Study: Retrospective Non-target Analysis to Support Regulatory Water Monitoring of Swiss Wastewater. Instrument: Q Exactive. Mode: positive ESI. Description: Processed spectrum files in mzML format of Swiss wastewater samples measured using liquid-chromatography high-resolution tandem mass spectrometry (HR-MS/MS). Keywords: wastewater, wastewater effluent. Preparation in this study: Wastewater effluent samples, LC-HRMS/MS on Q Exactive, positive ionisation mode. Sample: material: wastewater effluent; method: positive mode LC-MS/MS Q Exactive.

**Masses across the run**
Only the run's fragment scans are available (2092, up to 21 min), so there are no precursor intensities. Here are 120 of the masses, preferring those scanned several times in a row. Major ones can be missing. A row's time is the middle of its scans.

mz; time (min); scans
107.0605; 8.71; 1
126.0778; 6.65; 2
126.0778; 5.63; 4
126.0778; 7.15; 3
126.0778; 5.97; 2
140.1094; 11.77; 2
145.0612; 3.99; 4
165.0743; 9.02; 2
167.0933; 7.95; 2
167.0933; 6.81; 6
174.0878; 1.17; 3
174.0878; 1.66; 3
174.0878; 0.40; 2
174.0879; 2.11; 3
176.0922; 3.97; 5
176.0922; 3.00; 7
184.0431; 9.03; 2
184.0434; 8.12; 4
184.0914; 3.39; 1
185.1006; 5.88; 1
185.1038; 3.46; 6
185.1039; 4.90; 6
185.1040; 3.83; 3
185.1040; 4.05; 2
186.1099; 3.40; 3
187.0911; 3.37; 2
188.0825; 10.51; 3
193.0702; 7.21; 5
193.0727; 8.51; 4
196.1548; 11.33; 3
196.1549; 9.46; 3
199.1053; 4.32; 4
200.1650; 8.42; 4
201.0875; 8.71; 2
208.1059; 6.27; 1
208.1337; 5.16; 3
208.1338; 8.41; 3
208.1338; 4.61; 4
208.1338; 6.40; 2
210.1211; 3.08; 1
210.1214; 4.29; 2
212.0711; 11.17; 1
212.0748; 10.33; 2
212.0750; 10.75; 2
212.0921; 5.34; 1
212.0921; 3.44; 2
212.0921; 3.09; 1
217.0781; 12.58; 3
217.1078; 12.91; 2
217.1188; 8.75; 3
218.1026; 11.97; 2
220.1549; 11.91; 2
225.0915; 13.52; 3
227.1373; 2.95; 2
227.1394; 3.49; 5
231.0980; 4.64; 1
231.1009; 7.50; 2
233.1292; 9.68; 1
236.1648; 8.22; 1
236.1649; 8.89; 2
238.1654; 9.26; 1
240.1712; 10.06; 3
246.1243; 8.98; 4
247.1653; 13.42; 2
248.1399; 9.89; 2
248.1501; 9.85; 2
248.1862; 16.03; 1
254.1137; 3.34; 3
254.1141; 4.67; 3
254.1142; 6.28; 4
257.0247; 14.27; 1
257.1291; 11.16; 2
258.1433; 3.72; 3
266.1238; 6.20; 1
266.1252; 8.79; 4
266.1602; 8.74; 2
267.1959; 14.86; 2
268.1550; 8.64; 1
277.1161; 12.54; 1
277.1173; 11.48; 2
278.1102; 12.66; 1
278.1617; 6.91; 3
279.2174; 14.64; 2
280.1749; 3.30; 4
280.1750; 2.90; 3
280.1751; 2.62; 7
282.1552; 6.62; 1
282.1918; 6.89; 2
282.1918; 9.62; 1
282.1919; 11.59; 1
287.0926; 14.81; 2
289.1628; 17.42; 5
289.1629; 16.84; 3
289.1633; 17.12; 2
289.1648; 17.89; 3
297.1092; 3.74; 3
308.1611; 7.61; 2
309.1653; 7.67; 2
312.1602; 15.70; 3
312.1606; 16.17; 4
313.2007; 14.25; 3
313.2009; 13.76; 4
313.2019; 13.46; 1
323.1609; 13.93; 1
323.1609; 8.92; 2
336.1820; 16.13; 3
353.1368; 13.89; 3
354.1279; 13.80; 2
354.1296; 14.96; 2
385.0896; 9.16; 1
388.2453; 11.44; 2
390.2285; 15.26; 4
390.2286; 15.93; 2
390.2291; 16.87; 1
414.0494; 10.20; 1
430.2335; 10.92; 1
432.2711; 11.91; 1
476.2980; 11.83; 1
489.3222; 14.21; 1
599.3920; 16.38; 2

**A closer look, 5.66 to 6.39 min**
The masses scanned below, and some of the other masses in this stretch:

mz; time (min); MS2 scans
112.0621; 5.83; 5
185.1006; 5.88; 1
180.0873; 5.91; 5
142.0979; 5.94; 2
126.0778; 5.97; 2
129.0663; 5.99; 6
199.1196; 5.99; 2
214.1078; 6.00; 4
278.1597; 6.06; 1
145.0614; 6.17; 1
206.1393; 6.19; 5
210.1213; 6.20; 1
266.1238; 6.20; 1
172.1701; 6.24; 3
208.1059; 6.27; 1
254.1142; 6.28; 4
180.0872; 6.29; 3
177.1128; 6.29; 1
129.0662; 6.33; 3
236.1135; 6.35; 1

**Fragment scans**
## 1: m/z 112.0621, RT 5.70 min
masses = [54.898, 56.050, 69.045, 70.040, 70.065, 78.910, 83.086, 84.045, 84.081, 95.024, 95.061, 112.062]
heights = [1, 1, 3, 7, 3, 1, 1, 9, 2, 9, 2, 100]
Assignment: The ion is C3H6N5+.

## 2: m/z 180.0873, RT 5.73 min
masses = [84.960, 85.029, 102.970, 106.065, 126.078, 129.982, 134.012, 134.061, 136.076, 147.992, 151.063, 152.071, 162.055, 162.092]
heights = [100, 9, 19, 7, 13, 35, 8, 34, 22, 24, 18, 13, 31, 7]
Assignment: No formula scored well. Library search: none.

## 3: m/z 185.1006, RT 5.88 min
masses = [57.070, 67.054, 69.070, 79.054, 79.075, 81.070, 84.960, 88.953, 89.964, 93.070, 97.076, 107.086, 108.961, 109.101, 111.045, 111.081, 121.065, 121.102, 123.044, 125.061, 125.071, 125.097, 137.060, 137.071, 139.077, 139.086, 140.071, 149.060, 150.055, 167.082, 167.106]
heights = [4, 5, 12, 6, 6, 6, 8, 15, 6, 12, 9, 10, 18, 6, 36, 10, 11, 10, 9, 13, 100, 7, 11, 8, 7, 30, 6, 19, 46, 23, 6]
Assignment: Low-mass fragments fit 125.097 C8H13O+, 121.102 C9H13+, 111.081 C7H11O+, 109.101 C8H13+, 107.086 C8H11+, 93.070 C7H9+, 81.070 C6H9+, 79.054 C6H7+, 69.070 C5H9+. No formula scored well. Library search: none.

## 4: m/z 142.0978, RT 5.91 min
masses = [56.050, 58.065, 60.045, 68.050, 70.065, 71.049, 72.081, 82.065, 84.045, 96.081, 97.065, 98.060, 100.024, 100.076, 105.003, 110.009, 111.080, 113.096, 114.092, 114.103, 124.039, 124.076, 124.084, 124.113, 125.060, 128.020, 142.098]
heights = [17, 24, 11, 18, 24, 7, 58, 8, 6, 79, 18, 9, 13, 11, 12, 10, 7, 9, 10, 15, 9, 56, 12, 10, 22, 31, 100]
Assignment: C6H12N3O+; most likely C6H11N3O as [M+H]+. No structure assigned.

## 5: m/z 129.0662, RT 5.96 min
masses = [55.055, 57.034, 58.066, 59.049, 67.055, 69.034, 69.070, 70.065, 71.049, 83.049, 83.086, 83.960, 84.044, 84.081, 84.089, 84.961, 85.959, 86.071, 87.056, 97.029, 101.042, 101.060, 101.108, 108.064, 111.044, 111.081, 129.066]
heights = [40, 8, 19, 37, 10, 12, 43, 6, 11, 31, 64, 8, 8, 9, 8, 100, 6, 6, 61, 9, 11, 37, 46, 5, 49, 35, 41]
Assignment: C5H9N2O2+; most likely C5H8N2O2 as [M+H]+. No structure assigned.

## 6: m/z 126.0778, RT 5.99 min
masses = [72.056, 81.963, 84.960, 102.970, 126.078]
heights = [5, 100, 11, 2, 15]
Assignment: Ion formula probably C4H8N5+. The call may need more than this one scan. Much of the strong signal is not assigned to this ion.

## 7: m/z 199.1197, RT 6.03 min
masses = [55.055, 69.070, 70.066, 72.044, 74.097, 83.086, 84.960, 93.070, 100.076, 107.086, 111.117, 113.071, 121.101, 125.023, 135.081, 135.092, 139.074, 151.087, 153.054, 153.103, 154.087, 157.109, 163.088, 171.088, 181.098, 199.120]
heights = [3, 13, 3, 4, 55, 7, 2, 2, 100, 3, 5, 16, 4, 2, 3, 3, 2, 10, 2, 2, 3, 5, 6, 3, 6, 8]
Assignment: C8H15N4O2+; most likely C8H14N4O2 as [M+H]+. No structure assigned. Estimated probability 0.85.
Peaks:
- 69.070 = C5H9+
- 72.044 = C3H6NO+
- 74.097 = C4H12N+
- 83.086 = C6H11+
- 100.076 = C5H10NO+ loss of C3H5N3O
- 113.071 = C5H9N2O+ loss of C3H6N2O
- 157.109 = C6H13N4O+ loss of C2H2O
- 199.120 = C8H15N4O2+ (precursor)

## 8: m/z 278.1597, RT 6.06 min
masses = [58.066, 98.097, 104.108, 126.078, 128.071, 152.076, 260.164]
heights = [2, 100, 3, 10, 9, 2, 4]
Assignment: Neutral losses: C6H12O6 to 98.097. Low-mass fragments fit 128.071 C6H10NO2+, 98.097 C6H12N+. No formula scored well. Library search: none.

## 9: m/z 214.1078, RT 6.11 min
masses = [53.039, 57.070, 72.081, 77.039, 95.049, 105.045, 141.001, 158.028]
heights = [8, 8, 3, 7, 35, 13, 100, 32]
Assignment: Ion formula probably C10H16NO4+. The call may need more than this one scan. Much of the strong signal is not assigned to this ion.

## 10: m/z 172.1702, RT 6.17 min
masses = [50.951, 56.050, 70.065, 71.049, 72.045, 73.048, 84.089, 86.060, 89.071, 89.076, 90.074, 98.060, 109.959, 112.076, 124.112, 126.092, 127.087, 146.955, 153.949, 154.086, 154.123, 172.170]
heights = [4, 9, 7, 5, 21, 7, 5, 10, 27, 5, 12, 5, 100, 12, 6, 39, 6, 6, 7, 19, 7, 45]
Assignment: Ion formula probably C10H22NO+.

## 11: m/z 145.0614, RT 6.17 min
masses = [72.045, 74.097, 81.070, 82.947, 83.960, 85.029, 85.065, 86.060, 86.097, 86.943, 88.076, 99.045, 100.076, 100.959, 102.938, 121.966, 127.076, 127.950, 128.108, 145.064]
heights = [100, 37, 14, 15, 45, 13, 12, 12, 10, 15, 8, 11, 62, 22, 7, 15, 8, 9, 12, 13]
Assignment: The ion is C5H9N2O3+. This scan alone may not settle the call. Much of the strong signal is not assigned to this ion.

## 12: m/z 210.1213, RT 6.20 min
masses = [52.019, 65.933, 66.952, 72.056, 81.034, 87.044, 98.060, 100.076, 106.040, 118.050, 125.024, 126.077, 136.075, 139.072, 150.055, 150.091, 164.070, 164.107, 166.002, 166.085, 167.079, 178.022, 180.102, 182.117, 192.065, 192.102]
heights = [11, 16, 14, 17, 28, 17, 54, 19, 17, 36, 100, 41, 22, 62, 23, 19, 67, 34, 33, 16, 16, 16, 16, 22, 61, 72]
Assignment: Low-mass fragments fit 100.076 C5H10NO+, 87.044 C4H7O2+, 72.056 C2H6N3+. No formula scored well. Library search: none.

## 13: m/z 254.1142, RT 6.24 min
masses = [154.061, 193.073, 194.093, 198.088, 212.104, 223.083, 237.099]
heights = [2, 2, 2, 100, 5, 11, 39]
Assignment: The ion is C11H16N3O4+. This scan alone may not settle the call. Estimated probability 0.92.
Peaks:
- 198.088 = C8H12N3O3+ loss of C3H4O
- 212.104 = C9H14N3O3+ loss of C2H2O

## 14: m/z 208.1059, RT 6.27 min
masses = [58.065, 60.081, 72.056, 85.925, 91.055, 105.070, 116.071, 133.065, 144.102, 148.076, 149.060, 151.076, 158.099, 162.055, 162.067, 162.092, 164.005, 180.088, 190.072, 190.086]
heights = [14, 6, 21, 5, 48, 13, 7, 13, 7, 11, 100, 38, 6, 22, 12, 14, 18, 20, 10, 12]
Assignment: Low-mass fragments fit 144.102 C7H14NO2+, 116.071 C5H10NO2+, 72.056 C2H6N3+, 60.081 C3H10N+, 58.065 C3H8N+. No formula scored well. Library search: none.

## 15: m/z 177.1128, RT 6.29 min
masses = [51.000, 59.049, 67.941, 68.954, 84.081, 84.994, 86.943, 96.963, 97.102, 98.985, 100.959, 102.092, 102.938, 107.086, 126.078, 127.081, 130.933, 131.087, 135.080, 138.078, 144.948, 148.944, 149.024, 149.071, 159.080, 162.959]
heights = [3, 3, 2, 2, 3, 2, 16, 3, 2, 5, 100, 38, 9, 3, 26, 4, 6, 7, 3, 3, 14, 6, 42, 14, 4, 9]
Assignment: Low-mass fragments fit 102.092 C5H12NO+. No formula scored well. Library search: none.

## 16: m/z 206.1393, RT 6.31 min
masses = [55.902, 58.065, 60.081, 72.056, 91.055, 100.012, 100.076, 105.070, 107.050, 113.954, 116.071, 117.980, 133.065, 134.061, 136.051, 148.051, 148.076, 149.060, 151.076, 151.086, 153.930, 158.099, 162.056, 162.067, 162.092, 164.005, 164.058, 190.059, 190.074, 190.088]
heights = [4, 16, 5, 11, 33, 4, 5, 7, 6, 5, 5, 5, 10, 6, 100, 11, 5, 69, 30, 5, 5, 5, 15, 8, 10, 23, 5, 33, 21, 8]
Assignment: Low-mass fragments fit 100.076 C5H10NO+, 72.056 C2H6N3+, 60.081 C3H10N+, 58.065 C3H8N+. No formula scored well. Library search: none.

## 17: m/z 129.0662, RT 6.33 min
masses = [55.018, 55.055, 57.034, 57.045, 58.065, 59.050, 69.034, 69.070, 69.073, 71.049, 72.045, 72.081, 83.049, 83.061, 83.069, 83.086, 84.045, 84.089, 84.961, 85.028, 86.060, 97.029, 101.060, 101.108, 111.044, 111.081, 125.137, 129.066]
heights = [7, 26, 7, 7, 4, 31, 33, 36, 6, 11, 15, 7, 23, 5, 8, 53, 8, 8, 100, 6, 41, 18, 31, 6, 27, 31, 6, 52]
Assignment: The ion is C5H9N2O2+.

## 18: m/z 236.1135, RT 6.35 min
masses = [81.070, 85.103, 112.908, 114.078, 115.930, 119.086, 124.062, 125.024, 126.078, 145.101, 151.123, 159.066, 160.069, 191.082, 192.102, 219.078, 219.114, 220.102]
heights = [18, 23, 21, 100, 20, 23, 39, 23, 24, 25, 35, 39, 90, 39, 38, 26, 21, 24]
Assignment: Low-mass fragments fit 159.066 C7H11O4+. No formula scored well. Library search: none.

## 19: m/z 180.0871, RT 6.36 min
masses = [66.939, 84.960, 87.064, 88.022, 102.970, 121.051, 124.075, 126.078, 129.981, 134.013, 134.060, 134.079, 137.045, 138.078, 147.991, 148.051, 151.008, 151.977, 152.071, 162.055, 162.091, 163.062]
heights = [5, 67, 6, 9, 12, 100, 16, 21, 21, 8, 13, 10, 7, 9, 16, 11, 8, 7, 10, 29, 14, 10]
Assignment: Low-mass fragments fit 138.078 C5H8N5+, 121.051 C5H5N4+. No formula scored well. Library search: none.

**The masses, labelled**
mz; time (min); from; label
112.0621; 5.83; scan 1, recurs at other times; probably C3H6N5+ (perhaps background, or a peak's tail)
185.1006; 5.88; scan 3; no label
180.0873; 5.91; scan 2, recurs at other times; no label (perhaps background, or a peak's tail)
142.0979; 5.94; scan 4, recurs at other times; probably C6H11N3O [M+H]+ (perhaps background, or a peak's tail)
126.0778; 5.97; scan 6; tentatively C4H8N5+ (the spectrum may be mixed)
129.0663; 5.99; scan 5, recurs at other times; probably C5H8N2O2 [M+H]+ (perhaps background, or a peak's tail)
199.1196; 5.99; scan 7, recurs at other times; probably C8H14N4O2 [M+H]+ (perhaps background, or a peak's tail)
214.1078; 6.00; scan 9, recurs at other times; tentatively C10H16NO4+ (the spectrum may be mixed) (perhaps background, or a peak's tail)
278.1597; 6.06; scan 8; no label
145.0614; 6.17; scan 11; probably C5H9N2O3+ (the spectrum may be mixed)
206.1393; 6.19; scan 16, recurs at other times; no label (perhaps background, or a peak's tail)
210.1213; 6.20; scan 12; no label
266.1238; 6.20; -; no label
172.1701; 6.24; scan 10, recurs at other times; tentatively C10H22NO+ (perhaps background, or a peak's tail)
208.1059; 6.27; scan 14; no label
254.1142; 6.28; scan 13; probably C11H16N3O4+
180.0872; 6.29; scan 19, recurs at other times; no label (perhaps background, or a peak's tail)
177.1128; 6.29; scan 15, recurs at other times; no label (perhaps background, or a peak's tail)
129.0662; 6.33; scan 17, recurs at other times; probably C5H9N2O2+ (perhaps background, or a peak's tail)
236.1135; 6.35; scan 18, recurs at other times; no label (perhaps background, or a peak's tail)